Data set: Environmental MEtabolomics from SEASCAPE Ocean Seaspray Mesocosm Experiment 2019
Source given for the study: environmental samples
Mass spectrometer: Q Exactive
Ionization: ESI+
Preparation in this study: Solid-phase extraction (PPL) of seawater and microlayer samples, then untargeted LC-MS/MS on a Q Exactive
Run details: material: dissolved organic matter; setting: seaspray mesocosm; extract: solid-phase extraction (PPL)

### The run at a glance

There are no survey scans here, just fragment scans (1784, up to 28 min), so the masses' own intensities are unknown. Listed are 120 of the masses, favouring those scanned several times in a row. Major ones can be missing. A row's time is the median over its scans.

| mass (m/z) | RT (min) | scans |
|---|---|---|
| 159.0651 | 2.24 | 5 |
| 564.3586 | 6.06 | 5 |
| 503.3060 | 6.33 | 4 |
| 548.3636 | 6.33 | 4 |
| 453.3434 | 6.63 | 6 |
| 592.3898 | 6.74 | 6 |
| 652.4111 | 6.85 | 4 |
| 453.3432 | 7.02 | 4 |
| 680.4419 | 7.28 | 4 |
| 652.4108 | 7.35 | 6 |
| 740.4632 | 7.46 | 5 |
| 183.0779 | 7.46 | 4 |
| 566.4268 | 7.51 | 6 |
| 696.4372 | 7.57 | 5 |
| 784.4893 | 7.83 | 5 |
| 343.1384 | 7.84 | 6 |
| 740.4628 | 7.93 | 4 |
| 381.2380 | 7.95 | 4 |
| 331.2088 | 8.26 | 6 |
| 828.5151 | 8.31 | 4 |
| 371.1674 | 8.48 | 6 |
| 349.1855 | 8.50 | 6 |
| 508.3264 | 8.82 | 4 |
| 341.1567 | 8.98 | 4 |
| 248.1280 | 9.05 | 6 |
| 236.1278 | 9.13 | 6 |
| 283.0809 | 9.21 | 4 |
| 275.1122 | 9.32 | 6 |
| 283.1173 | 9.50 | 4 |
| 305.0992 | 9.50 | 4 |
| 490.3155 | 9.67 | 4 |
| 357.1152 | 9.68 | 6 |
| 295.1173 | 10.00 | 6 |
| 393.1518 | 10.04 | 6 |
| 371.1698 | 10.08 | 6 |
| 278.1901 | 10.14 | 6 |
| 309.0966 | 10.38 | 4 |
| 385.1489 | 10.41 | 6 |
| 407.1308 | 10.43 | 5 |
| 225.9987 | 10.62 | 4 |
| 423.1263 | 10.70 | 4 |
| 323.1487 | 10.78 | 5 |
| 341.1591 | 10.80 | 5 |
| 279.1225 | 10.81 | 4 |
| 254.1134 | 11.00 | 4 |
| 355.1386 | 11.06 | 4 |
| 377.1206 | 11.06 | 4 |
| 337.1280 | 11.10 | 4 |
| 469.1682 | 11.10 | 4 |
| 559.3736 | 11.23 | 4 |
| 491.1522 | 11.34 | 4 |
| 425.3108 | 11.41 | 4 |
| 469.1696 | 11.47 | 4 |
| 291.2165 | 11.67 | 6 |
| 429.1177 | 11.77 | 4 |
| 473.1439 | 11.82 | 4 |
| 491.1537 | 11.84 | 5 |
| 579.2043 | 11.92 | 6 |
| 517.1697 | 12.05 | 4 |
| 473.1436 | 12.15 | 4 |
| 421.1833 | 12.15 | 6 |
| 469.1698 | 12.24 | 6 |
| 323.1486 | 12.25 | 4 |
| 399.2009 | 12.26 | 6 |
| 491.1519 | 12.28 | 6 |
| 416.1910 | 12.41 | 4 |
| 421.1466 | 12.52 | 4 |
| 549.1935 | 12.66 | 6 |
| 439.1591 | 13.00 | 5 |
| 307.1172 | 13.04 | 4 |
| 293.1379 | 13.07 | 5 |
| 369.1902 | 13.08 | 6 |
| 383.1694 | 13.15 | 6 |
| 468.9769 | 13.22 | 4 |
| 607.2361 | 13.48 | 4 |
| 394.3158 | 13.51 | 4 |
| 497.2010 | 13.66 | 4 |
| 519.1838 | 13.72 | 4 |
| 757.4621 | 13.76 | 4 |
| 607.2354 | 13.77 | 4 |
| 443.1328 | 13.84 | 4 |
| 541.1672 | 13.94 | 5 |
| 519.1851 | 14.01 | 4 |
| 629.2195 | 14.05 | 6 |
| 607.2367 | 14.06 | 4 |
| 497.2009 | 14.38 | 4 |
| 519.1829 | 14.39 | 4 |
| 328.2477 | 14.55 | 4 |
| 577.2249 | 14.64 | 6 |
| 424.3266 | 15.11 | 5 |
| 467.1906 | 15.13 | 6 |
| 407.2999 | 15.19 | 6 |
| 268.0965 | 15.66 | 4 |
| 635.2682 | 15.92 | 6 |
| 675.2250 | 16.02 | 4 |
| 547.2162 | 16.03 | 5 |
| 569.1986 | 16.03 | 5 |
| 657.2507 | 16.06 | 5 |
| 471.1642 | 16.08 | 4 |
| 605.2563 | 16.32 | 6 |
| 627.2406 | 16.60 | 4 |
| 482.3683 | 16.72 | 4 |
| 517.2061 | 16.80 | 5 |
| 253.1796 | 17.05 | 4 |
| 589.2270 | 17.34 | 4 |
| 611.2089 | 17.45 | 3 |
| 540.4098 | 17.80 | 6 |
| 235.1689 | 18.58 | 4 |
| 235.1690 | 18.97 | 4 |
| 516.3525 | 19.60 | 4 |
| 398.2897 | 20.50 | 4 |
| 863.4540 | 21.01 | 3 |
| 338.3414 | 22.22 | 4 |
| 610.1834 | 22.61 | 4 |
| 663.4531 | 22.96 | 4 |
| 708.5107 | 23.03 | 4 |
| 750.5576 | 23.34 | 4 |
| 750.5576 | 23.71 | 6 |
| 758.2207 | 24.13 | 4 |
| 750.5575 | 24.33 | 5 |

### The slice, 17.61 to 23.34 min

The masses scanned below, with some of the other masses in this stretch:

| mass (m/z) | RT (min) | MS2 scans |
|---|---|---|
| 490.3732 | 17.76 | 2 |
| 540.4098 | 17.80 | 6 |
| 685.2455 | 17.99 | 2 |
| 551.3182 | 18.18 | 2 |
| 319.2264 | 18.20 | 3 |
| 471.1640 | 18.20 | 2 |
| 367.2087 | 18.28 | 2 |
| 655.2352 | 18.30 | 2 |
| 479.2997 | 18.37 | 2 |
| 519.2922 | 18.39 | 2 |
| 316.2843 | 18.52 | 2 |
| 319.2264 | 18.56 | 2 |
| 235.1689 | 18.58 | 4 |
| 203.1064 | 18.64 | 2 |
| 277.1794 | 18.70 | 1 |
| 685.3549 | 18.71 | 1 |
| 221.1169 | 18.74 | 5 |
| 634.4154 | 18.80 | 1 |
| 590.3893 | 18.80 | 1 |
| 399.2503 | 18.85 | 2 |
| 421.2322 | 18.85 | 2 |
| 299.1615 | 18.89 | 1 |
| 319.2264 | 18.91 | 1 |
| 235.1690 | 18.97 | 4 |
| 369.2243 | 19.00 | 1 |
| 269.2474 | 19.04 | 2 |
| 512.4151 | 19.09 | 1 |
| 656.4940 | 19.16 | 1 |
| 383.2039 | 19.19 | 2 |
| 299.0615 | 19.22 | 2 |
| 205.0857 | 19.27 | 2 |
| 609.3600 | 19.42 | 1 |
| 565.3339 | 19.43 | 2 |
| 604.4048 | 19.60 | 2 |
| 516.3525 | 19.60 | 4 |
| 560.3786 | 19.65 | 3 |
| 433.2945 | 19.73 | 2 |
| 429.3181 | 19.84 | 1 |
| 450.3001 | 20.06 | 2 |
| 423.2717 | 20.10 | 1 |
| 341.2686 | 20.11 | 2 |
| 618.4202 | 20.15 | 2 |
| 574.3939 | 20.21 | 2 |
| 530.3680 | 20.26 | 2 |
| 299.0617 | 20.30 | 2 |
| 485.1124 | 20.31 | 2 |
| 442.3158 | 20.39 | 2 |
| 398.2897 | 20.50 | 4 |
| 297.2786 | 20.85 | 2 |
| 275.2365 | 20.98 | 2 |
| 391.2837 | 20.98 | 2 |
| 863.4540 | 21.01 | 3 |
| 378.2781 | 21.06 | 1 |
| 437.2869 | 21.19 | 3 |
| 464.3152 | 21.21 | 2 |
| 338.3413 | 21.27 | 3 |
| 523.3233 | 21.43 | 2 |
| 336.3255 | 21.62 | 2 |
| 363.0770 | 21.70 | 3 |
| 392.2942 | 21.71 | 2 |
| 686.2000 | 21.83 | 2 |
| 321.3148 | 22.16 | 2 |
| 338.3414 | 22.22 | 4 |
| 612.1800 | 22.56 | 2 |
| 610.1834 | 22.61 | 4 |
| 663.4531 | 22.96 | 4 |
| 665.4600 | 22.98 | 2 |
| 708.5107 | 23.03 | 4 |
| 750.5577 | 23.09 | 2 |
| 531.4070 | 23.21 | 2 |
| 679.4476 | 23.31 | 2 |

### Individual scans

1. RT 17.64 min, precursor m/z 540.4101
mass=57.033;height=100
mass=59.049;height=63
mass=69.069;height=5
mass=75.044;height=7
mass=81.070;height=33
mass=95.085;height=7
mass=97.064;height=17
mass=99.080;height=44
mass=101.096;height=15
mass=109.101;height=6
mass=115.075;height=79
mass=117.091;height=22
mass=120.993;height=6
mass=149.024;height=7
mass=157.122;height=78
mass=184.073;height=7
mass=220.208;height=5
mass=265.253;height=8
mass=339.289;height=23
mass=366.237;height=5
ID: Ion C27H58NO9+, likely [M+NH4]+ of C27H54O9; structure open. Confidence 0.90. Class: Organooxygen compounds.
Peak assignments:
  265.253 C18H33O+
  157.122 C9H17O2+
  149.024 C8H5O3+
  117.091 C6H13O2+
  115.075 C6H11O2+
  109.101 C8H13+
  101.096 C6H13O+
  99.080 C6H11O+
  97.064 C6H9O+
  95.085 C7H11+
  81.070 C6H9+
  75.044 C3H7O2+
  69.069 C5H9+
  59.049 C3H7O+
  57.033 C3H5O+
Chance of each structure for C27H54O9 [M+NH4]+:
  C=CCOCC(C)OCC(C)OCC(C)OCC(C)OCC(C)OCC(C)OCC(C)OCC(C)O (in silico), p=19%
  C=CCOC(C)COC(C)COC(C)COC(C)COC(C)COC(C)COC(C)COC(C)CO (in silico), p=3%
  not listed, p=78%

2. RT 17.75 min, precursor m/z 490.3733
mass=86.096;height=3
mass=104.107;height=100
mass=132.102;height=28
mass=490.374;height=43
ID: Composition C26H52NO7+; not identified further. Confidence 0.99.
Peak assignments:
  490.374 precursor
  132.102 C6H14NO2+
  104.107 C5H14NO+

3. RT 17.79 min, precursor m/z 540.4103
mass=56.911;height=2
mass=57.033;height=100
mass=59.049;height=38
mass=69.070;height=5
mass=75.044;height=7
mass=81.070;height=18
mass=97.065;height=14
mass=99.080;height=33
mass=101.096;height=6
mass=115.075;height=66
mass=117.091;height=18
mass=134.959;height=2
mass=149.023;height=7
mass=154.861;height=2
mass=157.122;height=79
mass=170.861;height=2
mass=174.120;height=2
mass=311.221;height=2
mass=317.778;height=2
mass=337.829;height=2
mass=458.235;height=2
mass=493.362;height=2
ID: Ion C27H58NO9+, likely [M+NH4]+ of C27H54O9; structure open. Confidence 0.90. Class: Organooxygen compounds.
Peak assignments:
  157.122 C9H17O2+
  149.023 C8H5O3+
  117.091 C6H13O2+
  115.075 C6H11O2+
  101.096 C6H13O+
  99.080 C6H11O+
  97.065 C6H9O+
  81.070 C6H9+
  75.044 C3H7O2+
  69.070 C5H9+
  59.049 C3H7O+
  57.033 C3H5O+
Chance of each structure for C27H54O9 [M+NH4]+:
  C=CCOCC(C)OCC(C)OCC(C)OCC(C)OCC(C)OCC(C)OCC(C)OCC(C)O (in silico), p=19%
  C=CCOC(C)COC(C)COC(C)COC(C)COC(C)COC(C)COC(C)COC(C)CO (in silico), p=3%
  not listed, p=78%

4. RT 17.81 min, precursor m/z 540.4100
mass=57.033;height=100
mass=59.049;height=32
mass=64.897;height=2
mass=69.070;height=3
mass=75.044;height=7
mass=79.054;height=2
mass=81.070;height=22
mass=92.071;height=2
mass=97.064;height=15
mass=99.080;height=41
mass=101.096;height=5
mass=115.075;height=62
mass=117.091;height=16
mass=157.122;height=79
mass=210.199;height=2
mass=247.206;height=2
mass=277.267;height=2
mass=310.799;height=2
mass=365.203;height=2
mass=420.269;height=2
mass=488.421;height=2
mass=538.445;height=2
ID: Ion C27H58NO9+, likely [M+NH4]+ of C27H54O9; structure open. Confidence 0.90. Class: Organooxygen compounds.
Peak assignments:
  157.122 C9H17O2+
  117.091 C6H13O2+
  115.075 C6H11O2+
  101.096 C6H13O+
  99.080 C6H11O+
  97.064 C6H9O+
  81.070 C6H9+
  75.044 C3H7O2+
  59.049 C3H7O+
  57.033 C3H5O+
Chance of each structure for C27H54O9 [M+NH4]+:
  C=CCOCC(C)OCC(C)OCC(C)OCC(C)OCC(C)OCC(C)OCC(C)OCC(C)O (in silico), p=19%
  C=CCOC(C)COC(C)COC(C)COC(C)COC(C)COC(C)COC(C)COC(C)CO (in silico), p=3%
  not listed, p=78%

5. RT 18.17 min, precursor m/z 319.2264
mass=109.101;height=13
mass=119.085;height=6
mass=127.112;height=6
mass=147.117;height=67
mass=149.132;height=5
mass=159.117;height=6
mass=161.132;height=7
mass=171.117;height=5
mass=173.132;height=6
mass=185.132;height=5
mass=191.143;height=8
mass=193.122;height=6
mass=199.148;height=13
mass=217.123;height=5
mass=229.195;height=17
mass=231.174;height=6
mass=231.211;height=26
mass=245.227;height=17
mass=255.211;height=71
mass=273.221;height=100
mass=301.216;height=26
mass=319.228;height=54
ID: Ion C20H31O3+, likely [M+H]+ of C20H30O3; structure open. Confidence 0.90. Class: Prenol lipids.
Peak assignments:
  319.228 precursor
  301.216 C20H29O2+ (loss of H2O)
  273.221 C19H29O+ (loss of CH2O2)
  255.211 C19H27+ (loss of CH2O2 + H2O)
  245.227 C18H29+ (loss of C2H2O3)
  231.211 C17H27+ (loss of C3H4O3)
  231.174 C16H23O+ (loss of C4H8O2)
  229.195 C17H25+ (loss of C3H6O3)
  199.148 C15H19+ (loss of C5H12O3)
  193.122 C12H17O2+ (loss of C8H14O)
  191.143 C13H19O+ (loss of C7H12O2)
  185.132 C14H17+ (loss of C6H14O3)
  173.132 C13H17+ (loss of C7H14O3)
  171.117 C13H15+ (loss of C7H16O3)
  161.132 C12H17+ (loss of C8H14O3)
  159.117 C12H15+ (loss of C8H16O3)
  149.132 C11H17+ (loss of C9H14O3)
  147.117 C11H15+ (loss of C9H16O3)
  127.112 C8H15O+ (loss of C12H16O2)
  119.085 C9H11+
  109.101 C8H13+

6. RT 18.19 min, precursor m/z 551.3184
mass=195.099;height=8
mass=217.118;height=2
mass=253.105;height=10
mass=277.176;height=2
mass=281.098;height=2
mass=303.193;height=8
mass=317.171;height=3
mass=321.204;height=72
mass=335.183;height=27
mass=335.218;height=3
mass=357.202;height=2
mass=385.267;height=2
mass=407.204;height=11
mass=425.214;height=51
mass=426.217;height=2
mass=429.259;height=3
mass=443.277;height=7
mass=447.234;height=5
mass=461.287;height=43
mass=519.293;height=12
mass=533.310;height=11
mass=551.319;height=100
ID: Ion C28H48NaO9+, likely [M+Na]+ of C28H48O9; structure open. Confidence 0.99.
Peak assignments:
  551.319 precursor
  519.293 C27H44NaO8+ (loss of CH4O)
  461.287 C25H42NaO6+ (loss of C3H6O3)
  447.234 C23H36NaO7+ (loss of C5H12O2)
  443.277 C25H40NaO5+ (loss of C3H8O4)
  425.214 C20H34NaO8+ (loss of C8H14O)
  407.204 C20H32NaO7+ (loss of C8H16O2)
  335.218 C18H32NaO4+
  335.183 C17H28NaO5+
  321.204 C17H30NaO4+
  317.171 C17H26NaO4+
  303.193 C17H28NaO3+
  253.105 C11H18NaO5+
  195.099 C9H16NaO3+

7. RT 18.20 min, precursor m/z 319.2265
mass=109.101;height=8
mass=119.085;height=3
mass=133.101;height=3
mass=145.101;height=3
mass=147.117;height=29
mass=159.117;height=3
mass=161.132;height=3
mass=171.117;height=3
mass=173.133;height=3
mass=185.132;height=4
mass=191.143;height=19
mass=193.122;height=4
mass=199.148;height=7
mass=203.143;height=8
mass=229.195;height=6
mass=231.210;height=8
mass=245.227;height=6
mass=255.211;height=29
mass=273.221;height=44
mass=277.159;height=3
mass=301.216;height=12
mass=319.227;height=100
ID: Ion C20H31O3+, likely [M+H]+ of C20H30O3; structure open. Confidence 0.74.
Peak assignments:
  319.227 precursor
  301.216 C20H29O2+ (loss of H2O)
  273.221 C19H29O+ (loss of CH2O2)
  255.211 C19H27+ (loss of CH2O2 + H2O)
  245.227 C18H29+ (loss of C2H2O3)
  231.210 C17H27+ (loss of C3H4O3)
  229.195 C17H25+ (loss of C3H6O3)
  203.143 C14H19O+ (loss of C6H12O2)
  199.148 C15H19+ (loss of C5H12O3)
  193.122 C12H17O2+ (loss of C8H14O)
  191.143 C13H19O+ (loss of C7H12O2)
  185.132 C14H17+ (loss of C6H14O3)
  173.133 C13H17+ (loss of C7H14O3)
  171.117 C13H15+ (loss of C7H16O3)
  161.132 C12H17+ (loss of C8H14O3)
  159.117 C12H15+ (loss of C8H16O3)
  147.117 C11H15+ (loss of C9H16O3)
  145.101 C11H13+ (loss of C9H18O3)
  133.101 C10H13+ (loss of C10H18O3)
  119.085 C9H11+
  109.101 C8H13+
Chance of each structure for C20H30O3 [M+H]+:
  Isosteviol, CC12CCC3C(CCC4C(C)(C(=O)O)CCCC34C)(CC1=O)C2, p=19%
  CC12CCC3C(CCC4C(C)(C(=O)O)CCCC43C)(C1)C(=O)C2, p=8%
  Steviol, C=C1CC23CCC4C(C)(C(=O)O)CCCC4(C)C2CCC1(O)C3, p=5%
  not listed, p=68%

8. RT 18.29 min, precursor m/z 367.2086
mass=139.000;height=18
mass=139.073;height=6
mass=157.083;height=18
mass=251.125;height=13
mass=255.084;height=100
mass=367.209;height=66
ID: Ion C18H32NaO6+, likely [M+Na]+ of C18H32O6; structure open. Confidence 1.00. Class: Fatty Acyls.
Peak assignments:
  367.209 precursor
  255.084 C10H16NaO6+ (loss of C8H16)
  251.125 C12H20NaO4+ (loss of C6H12O2)
  157.083 C6H14NaO3+
  139.073 C6H12NaO2+
  139.000 C4H4NaO4+

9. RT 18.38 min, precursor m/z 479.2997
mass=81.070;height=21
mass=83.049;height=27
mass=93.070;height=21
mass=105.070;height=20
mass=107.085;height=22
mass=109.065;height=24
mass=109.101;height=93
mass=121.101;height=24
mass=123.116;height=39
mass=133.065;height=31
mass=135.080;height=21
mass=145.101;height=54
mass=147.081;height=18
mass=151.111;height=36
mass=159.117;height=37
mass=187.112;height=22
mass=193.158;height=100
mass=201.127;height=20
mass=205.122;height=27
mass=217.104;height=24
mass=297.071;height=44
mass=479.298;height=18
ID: Composition C27H43O7+; not identified further. Confidence 1.00.
Peak assignments:
  479.298 precursor
  205.122 C13H17O2+
  201.127 C14H17O+
  193.158 C13H21O+
  187.112 C13H15O+
  159.117 C12H15+
  151.111 C10H15O+
  147.081 C10H11O+
  145.101 C11H13+
  135.080 C9H11O+
  133.065 C9H9O+
  123.116 C9H15+
  121.101 C9H13+
  109.101 C8H13+
  109.065 C7H9O+
  107.085 C8H11+
  105.070 C8H9+
  93.070 C7H9+
  83.049 C5H7O+
  81.070 C6H9+

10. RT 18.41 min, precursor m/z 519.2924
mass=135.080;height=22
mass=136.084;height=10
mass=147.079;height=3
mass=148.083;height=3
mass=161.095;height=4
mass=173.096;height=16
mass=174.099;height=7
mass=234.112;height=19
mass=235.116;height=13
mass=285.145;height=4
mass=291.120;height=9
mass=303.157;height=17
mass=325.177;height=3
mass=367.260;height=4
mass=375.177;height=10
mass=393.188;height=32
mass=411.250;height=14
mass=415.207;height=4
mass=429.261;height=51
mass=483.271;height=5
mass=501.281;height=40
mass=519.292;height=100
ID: Ion C27H44NaO8+, likely [M+Na]+ of C27H44O8; structure open. Confidence 0.96.
Peak assignments:
  519.292 precursor
  501.281 C27H42NaO7+ (loss of H2O)
  429.261 C24H38NaO5+ (loss of C3H6O3)
  415.207 C22H32NaO6+ (loss of C5H12O2)
  411.250 C24H36NaO4+ (loss of C3H8O4)
  393.188 C19H30NaO7+ (loss of C8H14O)
  375.177 C19H28NaO6+ (loss of C8H16O2)
  367.260 C23H36NaO2+ (loss of C4H8O6)
  325.177 C19H26NaO3+ (loss of C8H18O5)
  303.157 C16H24NaO4+
  291.120 C14H20NaO5+
  285.145 C16H22NaO3+
  173.096 C12H13O+
  161.095 C11H13O+
  147.079 C10H11O+
  135.080 C9H11O+

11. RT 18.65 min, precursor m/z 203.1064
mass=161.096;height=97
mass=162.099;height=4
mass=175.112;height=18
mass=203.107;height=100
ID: Composition C13H15O2+; not identified further. Confidence 1.00.
Peak assignments:
  203.107 precursor
  175.112 C12H15O+ (loss of CO)
  161.096 C11H13O+ (loss of C2H2O)

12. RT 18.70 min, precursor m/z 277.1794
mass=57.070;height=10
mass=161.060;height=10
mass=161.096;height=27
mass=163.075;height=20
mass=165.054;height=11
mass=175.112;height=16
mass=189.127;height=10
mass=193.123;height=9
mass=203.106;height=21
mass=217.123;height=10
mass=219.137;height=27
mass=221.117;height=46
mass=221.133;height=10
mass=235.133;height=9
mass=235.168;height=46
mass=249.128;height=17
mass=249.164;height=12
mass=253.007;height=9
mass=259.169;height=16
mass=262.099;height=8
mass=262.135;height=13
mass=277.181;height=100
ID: Composition C17H25O3+; not identified further. This scan alone may not settle the call. Confidence 0.96.
Peak assignments:
  277.181 precursor
  259.169 C17H23O2+ (loss of H2O)
  235.168 C15H23O2+ (loss of C2H2O)
  235.133 C14H19O3+ (loss of C3H6)
  221.117 C13H17O3+ (loss of C4H8)
  219.137 C14H19O2+ (loss of C3H6O)
  203.106 C13H15O2+ (loss of C4H10O)
  193.123 C12H17O2+ (loss of C5H8O)
  189.127 C13H17O+ (loss of C4H8O2)
  175.112 C12H15O+ (loss of C5H10O2)
  165.054 C9H9O3+ (loss of C8H16)
  163.075 C10H11O2+ (loss of C7H14O)
  161.096 C11H13O+ (loss of C6H12O2)
  161.060 C10H9O2+ (loss of C7H16O)
  57.070 C4H9+

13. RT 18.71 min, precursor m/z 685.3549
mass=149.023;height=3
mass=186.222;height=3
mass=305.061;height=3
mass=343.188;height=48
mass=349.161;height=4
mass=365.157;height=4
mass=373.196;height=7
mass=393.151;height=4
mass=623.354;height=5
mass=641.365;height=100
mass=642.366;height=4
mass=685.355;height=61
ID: Ion C36H54NaO11+, likely [M+Na]+ of C36H54O11; structure open. Confidence 0.93.
Peak assignments:
  685.355 precursor
  641.365 C35H54NaO9+ (loss of CO2)
  623.354 C35H52NaO8+ (loss of CH2O3)
  365.157 C17H26NaO7+
  343.188 C19H28NaO4+

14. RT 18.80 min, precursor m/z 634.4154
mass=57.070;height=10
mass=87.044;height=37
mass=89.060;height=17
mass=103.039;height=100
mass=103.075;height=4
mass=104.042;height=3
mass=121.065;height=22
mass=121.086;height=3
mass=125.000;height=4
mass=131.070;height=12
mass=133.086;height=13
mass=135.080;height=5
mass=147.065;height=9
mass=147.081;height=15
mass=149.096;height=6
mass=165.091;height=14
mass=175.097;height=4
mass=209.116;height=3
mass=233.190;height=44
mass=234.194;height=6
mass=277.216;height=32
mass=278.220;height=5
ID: Ion C32H60NO11+, likely [M+NH4]+ of C32H56O11; structure open. Confidence 0.98. Class: Benzene and substituted derivatives.
Peak assignments:
  277.216 C18H29O2+
  233.190 C16H25O+
  165.091 C10H13O2+
  149.096 C10H13O+
  147.081 C10H11O+
  147.065 C6H11O4+
  135.080 C9H11O+
  133.086 C6H13O3+
  131.070 C6H11O3+
  121.065 C8H9O+
  103.075 C5H11O2+
  103.039 C4H7O3+
  89.060 C4H9O2+
  87.044 C4H7O2+
  57.070 C4H9+
Chance of each structure for C32H56O11 [M+NH4]+:
  CC(C)(C)CC(C)(C)c1ccc(OCCOCCOCCOCCOCCOCCOCCOCCOCC(=O)O)cc1 (in silico), p=9%
  CCCCCCCCc1ccccc1OCCOCCOCCOCCOCCOCCOCCOCCOCC(=O)O, p=6%
  CCCCCCCCc1ccc(OCCOCCOCCOCCOCCOCCOCCOCCOCC(=O)O)cc1, p=3%
  not listed, p=82%

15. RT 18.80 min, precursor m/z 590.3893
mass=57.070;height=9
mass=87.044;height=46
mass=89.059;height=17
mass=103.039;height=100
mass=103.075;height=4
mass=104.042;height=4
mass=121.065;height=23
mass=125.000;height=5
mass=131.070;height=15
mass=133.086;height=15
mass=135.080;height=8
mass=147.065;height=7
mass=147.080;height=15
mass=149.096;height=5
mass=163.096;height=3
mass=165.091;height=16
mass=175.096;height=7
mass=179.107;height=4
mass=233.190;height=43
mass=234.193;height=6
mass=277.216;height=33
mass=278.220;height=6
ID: Ion C30H56NO10+, likely [M+NH4]+ of C30H52O10; structure open. Confidence 0.97. Class: Benzene and substituted derivatives.
Peak assignments:
  277.216 C18H29O2+
  233.190 C16H25O+
  175.096 C8H15O4+
  165.091 C10H13O2+
  149.096 C10H13O+
  147.080 C10H11O+
  147.065 C6H11O4+
  135.080 C9H11O+
  133.086 C6H13O3+
  131.070 C6H11O3+
  121.065 C8H9O+
  103.075 C5H11O2+
  103.039 C4H7O3+
  89.059 C4H9O2+
  87.044 C4H7O2+
  57.070 C4H9+
Chance of each structure for C30H52O10 [M+NH4]+:
  CC(C)(C)CC(C)(C)c1ccc(OCCOCCOCCOCCOCCOCCOCCOCC(=O)O)cc1 (in silico), p=18%
  CCCCCCCCc1ccc(OCCOCCOCCOCCOCCOCCOCCOCC(=O)O)cc1, p=7%
  not listed, p=75%

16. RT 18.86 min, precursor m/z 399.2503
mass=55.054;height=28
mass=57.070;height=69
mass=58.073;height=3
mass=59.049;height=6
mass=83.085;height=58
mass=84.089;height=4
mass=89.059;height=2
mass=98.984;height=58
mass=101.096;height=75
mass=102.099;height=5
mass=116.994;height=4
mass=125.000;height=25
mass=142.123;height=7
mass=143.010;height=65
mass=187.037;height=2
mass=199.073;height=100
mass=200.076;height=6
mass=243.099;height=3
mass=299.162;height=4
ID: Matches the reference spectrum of Tri(butoxyethyl)phosphate. Formula C18H39O7P, ion [M+H]+, structure CCCCOCCOP(=O)(OCCOCCCC)OCCOCCCC. (Organic acids and derivatives > Organic phosphoric acids and derivatives).
Peak assignments:
  243.099 C8H20O6P+ (loss of C10H20O)
  199.073 C6H16O5P+
  143.010 C2H8O5P+
  125.000 C2H6O4P+
  101.096 C6H13O+
  98.984 H4O4P+
  89.059 C4H9O2+
  83.085 C6H11+
  59.049 C3H7O+
  57.070 C4H9+
  55.054 C4H7+

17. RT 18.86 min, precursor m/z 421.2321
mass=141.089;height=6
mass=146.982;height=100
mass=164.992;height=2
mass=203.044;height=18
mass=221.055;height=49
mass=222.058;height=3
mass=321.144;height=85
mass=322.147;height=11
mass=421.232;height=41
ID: Appears at about the same time as scan 16, and together they fit one molecule, C18H39O7P, as [M+H]+ there and [M+Na]+ here. That would make the ion C18H39NaO7P+.
Peak assignments:
  421.232 precursor
  321.144 C12H27NaO6P+ (loss of C6H12O)
  221.055 C6H15NaO5P+
  203.044 C6H13NaO4P+
  146.982 C2H5NaO4P+
  141.089 C6H14NaO2+

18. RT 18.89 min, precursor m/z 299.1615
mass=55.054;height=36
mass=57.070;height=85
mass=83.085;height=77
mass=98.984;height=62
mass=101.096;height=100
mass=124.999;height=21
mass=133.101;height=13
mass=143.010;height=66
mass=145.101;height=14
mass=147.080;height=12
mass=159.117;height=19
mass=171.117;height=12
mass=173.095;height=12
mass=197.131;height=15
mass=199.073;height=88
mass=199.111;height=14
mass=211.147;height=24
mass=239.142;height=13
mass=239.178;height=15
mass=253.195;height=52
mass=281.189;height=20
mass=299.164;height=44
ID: [M+H]+ of C12H27O6P. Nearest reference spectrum Bis(2-butoxyethyl) hydrogen phosphate, C(COP(=O)(O)OCCOCCCC)OCCCC; the fit is partial, so an isomer is as likely.
Peak assignments:
  299.164 precursor
  199.073 C6H16O5P+ (loss of C6H12O)
  143.010 C2H8O5P+ (loss of C10H20O)
  101.096 C6H13O+ (loss of C6H15O5P)
  98.984 H4O4P+
  83.085 C6H11+
  57.070 C4H9+
  55.054 C4H7+

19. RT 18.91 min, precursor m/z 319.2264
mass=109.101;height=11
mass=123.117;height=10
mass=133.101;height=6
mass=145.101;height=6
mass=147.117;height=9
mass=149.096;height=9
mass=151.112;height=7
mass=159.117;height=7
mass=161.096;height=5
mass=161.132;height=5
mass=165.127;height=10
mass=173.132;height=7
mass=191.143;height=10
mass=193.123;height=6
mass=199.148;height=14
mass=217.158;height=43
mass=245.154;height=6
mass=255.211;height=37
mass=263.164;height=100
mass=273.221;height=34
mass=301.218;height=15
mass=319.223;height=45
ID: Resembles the [M+H-H2O]+ spectrum of 7-hydroxy-1,4a-dimethyl-9-oxo-7-propan-2-yl-2,3,4,4b,5,6,10,10a-octahydrophenanthrene-1-carboxylic acid (CC(C)C1(O)C=C2C(=O)CC3C(C)(C(=O)O)CCCC3(C)C2CC1, m/z 317.2111); the precursor differs by +H2. That gives C20H31O3+. Treat the relationship as a lead only.
Peak assignments:
  319.223 precursor
  273.221 C19H29O+ (loss of CH2O2)
  263.164 C16H23O3+ (loss of C4H8)
  255.211 C19H27+ (loss of CH2O2 + H2O)
  245.154 C16H21O2+ (loss of C4H10O)
  217.158 C15H21O+ (loss of C5H10O2)
  199.148 C15H19+ (loss of C5H12O3)
  191.143 C13H19O+ (loss of C7H12O2)
  173.132 C13H17+ (loss of C7H14O3)
  165.127 C11H17O+ (loss of C9H14O2)
  161.132 C12H17+ (loss of C8H14O3)
  161.096 C11H13O+ (loss of C9H18O2)
  159.117 C12H15+ (loss of C8H16O3)
  151.112 C10H15O+ (loss of C10H16O2)
  149.096 C10H13O+ (loss of C10H18O2)
  147.117 C11H15+ (loss of C9H16O3)
  145.101 C11H13+ (loss of C9H18O3)
  133.101 C10H13+ (loss of C10H18O3)
  123.117 C9H15+ (loss of C11H16O3)
  109.101 C8H13+

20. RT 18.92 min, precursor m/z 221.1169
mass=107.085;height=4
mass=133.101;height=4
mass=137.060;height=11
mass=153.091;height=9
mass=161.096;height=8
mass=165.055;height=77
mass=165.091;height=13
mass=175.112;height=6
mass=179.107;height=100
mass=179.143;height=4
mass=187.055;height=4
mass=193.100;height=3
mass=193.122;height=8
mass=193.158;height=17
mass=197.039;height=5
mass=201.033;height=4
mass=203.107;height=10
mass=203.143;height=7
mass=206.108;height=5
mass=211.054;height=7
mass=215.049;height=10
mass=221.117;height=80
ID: Composition C13H17O3+; not identified further. Confidence 1.00.
Peak assignments:
  221.117 precursor
  203.107 C13H15O2+ (loss of H2O)
  193.122 C12H17O2+ (loss of CO)
  179.107 C11H15O2+ (loss of C2H2O)
  175.112 C12H15O+ (loss of CH2O2)
  165.091 C10H13O2+ (loss of C3H4O)
  165.055 C9H9O3+ (loss of C4H8)
  161.096 C11H13O+ (loss of C2H4O2)
  153.091 C9H13O2+ (loss of C4H4O)
  137.060 C8H9O2+ (loss of C5H8O)
  107.085 C8H11+ (loss of C5H6O3)

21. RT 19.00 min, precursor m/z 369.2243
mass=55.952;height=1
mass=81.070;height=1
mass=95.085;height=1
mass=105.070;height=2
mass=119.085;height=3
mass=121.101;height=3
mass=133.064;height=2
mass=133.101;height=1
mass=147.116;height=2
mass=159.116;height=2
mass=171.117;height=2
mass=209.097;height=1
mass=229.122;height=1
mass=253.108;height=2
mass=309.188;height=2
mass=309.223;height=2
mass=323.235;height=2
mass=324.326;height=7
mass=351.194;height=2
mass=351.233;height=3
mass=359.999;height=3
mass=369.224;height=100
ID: Ion formula probably C18H34NaO6+. The call may need more than this one scan.

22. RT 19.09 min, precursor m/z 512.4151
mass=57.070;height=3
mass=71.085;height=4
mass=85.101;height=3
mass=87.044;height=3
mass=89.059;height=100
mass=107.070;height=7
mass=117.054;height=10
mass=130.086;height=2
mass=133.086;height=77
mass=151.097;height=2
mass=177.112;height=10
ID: Ion C26H58NO8+, likely [M+NH4]+ of C26H54O8; structure open. Confidence 0.93. Class: Organooxygen compounds.
Peak assignments:
  177.112 C8H17O4+
  133.086 C6H13O3+
  117.054 C5H9O3+
  107.070 C4H11O3+
  89.059 C4H9O2+
  71.085 C5H11+
Chance of each structure for C26H54O8 [M+NH4]+:
  Dodecylheptaglycol, CCCCCCCCCCCCOCCOCCOCCOCCOCCOCCOCCO, p=32%
  CCCCCCCCCCC(C)OCCOCCOCCOCCOCCOCCOCCO (in silico), p=4%
  not listed, p=64%

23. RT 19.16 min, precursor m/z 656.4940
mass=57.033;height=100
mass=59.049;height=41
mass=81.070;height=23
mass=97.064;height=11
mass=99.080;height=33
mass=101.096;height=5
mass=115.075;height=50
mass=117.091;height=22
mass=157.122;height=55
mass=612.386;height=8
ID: Ion C33H70NO11+, likely [M+NH4]+ of C33H66O11; structure open. Confidence 0.96. Class: Organooxygen compounds.
Peak assignments:
  157.122 C9H17O2+
  117.091 C6H13O2+
  115.075 C6H11O2+
  101.096 C6H13O+
  99.080 C6H11O+
  97.064 C6H9O+
  81.070 C6H9+
  59.049 C3H7O+
  57.033 C3H5O+
Chance of each structure for C33H66O11 [M+NH4]+:
  C=CCOCC(C)OCC(C)OCC(C)OCC(C)OCC(C)OCC(C)OCC(C)OCC(C)OCC(C)OCC(C)O (in silico), p=10%
  C=CCOC(C)COC(C)COC(C)COC(C)COC(C)COC(C)COC(C)COC(C)COC(C)COC(C)CO (in silico), p=8%
  CCC(C)(C)C(=O)OCC(C)OCC(C)OCC(C)OCC(C)OCC(C)OCC(C)OCC(C)OCC(C)OCC(C)O, p=3%
  C=CCOCCCOCCCOCCCOCCCOCCCOCCCOCCCOCCCOCCCOCC(C)O, p=3%
  not listed, p=76%

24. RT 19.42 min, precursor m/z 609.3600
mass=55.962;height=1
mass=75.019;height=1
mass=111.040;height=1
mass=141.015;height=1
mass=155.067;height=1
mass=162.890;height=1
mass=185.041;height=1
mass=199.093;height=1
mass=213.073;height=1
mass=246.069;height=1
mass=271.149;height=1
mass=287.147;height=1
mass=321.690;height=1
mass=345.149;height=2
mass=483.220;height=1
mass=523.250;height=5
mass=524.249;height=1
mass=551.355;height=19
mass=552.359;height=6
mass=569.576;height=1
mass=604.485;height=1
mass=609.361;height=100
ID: Ion C31H54NaO10+, likely [M+Na]+ of C31H54O10; structure open. This scan alone may not settle the call. Confidence 0.84.
Peak assignments:
  609.361 precursor
  551.355 C29H52NaO8+ (loss of C2H2O2)
  523.250 C25H40NaO10+ (loss of C6H14)
  483.220 C22H36NaO10+ (loss of C9H18)
  141.015 C4H6NaO4+
Chance of each structure for C31H54O10 [M+Na]+:
  CCCCCCCCc1ccc(OCCOCCOCCOCCOCCOCCOCCOCC(=O)OC)cc1, p=13%
  COC(=O)COCCOCCOCCOCCOCCOCCOCCOc1ccc(C(C)(C)CC(C)(C)C)cc1 (in silico), p=6%
  not listed, p=81%

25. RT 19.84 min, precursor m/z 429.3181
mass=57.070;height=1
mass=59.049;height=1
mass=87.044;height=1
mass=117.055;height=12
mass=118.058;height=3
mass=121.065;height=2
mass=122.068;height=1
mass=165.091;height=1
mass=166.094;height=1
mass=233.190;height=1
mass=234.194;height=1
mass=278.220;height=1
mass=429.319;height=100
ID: Ion C22H46NaO6+, likely [M+Na]+ of C22H46O6; structure open. Confidence 0.82. Class: Organooxygen compounds. Another ion of the same compound would help confirm this.
Peak assignments:
  429.319 precursor
  233.190 C16H25O+
  165.091 C10H13O2+
  121.065 C8H9O+
  117.055 C5H9O3+
  87.044 C4H7O2+
  59.049 C3H7O+
  57.070 C4H9+

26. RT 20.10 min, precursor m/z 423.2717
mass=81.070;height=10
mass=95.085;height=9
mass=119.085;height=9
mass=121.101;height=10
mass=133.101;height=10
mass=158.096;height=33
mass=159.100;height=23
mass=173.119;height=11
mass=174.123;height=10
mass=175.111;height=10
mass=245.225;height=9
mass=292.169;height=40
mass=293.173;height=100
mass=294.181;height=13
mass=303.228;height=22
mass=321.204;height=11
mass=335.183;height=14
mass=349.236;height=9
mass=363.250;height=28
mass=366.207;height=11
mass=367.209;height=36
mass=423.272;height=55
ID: Ion formula probably C27H36NO3+. The selected precursor is its M+1 isotope peak.

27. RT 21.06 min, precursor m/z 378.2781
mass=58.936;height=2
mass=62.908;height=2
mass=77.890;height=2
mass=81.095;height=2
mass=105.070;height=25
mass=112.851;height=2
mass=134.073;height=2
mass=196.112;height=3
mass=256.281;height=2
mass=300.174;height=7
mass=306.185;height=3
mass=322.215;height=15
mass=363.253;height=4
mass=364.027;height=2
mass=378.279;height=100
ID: Ion formula probably C26H36NO+. Confidence 0.54.
Peak assignments:
  378.279 precursor
  322.215 C22H28NO+ (loss of C4H8)
  306.185 C21H24NO+ (loss of C5H12)
  196.112 C14H14N+ (loss of C12H22O)
  105.070 C8H9+

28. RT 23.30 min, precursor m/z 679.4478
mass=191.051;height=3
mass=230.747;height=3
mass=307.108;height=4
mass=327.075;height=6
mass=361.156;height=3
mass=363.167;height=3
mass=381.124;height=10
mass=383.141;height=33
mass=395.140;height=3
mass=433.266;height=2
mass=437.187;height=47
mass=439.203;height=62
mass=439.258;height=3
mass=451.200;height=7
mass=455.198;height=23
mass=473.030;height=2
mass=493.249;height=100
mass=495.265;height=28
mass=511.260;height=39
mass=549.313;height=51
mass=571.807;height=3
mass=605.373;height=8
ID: Formula candidates: C32H63N4O11+ 0.13. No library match.

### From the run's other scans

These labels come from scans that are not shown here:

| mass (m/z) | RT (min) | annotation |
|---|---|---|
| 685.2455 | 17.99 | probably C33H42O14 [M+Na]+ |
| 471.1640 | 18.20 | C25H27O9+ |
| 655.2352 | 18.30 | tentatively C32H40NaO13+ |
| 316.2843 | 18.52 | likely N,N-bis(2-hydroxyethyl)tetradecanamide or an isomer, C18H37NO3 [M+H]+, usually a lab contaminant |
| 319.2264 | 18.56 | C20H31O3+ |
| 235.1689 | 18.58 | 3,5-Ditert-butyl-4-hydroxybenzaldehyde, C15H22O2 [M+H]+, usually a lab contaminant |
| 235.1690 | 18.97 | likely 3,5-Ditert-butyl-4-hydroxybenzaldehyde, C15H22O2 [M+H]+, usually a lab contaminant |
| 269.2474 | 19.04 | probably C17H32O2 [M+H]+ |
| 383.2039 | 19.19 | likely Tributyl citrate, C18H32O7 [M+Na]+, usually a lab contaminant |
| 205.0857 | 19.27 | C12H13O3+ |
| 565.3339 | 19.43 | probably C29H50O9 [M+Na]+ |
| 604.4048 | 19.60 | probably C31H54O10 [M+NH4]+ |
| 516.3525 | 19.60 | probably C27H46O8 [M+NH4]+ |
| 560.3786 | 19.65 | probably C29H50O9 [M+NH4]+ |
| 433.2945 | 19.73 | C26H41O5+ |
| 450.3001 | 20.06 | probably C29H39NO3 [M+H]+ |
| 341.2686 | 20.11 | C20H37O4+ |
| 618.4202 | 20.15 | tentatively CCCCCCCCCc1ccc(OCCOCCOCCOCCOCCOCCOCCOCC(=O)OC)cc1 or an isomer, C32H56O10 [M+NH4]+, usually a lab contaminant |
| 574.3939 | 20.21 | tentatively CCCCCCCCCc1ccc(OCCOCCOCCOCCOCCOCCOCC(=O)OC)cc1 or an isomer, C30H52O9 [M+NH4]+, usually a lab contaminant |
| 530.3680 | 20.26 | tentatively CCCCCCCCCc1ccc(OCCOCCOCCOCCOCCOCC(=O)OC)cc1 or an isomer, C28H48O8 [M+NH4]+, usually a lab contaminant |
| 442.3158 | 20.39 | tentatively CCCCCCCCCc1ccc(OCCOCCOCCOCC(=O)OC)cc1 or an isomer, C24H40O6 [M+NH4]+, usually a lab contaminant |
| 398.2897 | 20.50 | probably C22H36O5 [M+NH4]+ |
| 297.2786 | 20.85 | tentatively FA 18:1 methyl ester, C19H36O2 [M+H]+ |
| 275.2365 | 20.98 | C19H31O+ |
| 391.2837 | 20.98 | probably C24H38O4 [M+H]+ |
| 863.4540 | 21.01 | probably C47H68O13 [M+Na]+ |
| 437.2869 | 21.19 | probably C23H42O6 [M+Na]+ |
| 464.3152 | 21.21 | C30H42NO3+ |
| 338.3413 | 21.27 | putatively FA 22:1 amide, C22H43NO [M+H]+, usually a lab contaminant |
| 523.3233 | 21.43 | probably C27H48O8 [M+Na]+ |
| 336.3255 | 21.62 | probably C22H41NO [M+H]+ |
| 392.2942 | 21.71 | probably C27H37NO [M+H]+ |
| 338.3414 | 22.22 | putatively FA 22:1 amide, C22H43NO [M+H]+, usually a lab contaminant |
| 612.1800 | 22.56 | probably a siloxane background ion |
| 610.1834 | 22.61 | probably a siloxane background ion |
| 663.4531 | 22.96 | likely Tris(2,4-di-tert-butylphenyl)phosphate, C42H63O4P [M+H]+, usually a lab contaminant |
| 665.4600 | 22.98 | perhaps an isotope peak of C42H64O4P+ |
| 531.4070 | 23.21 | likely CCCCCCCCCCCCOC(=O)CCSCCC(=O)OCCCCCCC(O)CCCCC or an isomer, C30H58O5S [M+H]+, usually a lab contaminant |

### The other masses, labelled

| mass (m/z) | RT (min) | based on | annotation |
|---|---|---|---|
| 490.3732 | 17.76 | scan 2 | C26H52NO7+ |
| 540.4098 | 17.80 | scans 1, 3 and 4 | probably C27H54O9 [M+NH4]+ |
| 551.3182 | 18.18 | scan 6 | probably C28H48O9 [M+Na]+ |
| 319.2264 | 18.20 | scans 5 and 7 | probably C20H30O3 [M+H]+ |
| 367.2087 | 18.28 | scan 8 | probably C18H32O6 [M+Na]+ |
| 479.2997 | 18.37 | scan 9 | C27H43O7+ |
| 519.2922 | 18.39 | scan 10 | probably C27H44O8 [M+Na]+ |
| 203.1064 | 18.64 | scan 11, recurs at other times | C13H15O2+ (perhaps background, or a peak's tail) |
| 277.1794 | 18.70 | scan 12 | probably C17H25O3+ |
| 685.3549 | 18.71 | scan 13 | probably C36H54O11 [M+Na]+ |
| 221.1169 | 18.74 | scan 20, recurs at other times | C13H17O3+ (perhaps background, or a peak's tail) |
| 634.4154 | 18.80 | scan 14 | probably C32H56O11 [M+NH4]+ |
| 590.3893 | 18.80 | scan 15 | probably C30H52O10 [M+NH4]+ |
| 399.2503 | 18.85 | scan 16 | putatively Tri(butoxyethyl)phosphate, C18H39O7P [M+H]+, usually a lab contaminant |
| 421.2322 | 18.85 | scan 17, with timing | probably [M+Na]+ of the molecule that gives 399.2503 (putatively Tri(butoxyethyl)phosphate), usually a lab contaminant |
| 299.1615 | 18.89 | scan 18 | tentatively Bis(2-butoxyethyl) hydrogen phosphate or an isomer, C12H27O6P [M+H]+, usually a lab contaminant |
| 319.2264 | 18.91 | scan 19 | C20H31O3+ |
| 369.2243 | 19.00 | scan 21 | tentatively C18H34NaO6+ |
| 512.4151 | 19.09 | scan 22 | probably C26H54O8 [M+NH4]+ |
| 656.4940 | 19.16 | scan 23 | probably C33H66O11 [M+NH4]+ |
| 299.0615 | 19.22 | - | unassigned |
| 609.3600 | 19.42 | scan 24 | probably C31H54O10 [M+Na]+ |
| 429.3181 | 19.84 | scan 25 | probably C22H46O6 [M+Na]+ |
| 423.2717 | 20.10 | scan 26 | perhaps an isotope peak of C27H36NO3+ |
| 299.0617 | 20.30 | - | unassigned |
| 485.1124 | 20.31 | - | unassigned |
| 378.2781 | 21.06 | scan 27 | tentatively C26H36NO+ |
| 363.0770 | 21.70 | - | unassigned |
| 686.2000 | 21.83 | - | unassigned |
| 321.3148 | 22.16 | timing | probably [M+H-NH3]+ of the molecule that gives 338.3414 (putatively FA 22:1 amide), usually a lab contaminant |
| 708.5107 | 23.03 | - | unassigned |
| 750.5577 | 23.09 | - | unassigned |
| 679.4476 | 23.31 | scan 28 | unassigned |

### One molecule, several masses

- At 18.85 min, 2 masses probably come from one molecule, putatively Tri(butoxyethyl)phosphate (C18H39O7P), usually a lab contaminant: 399.2503 [M+H]+ and 421.2322 [M+Na]+.
- At 22.22 min, 2 masses probably come from one molecule, putatively FA 22:1 amide (C22H43NO), usually a lab contaminant: 338.3414 [M+H]+ and 321.3148 [M+H-NH3]+.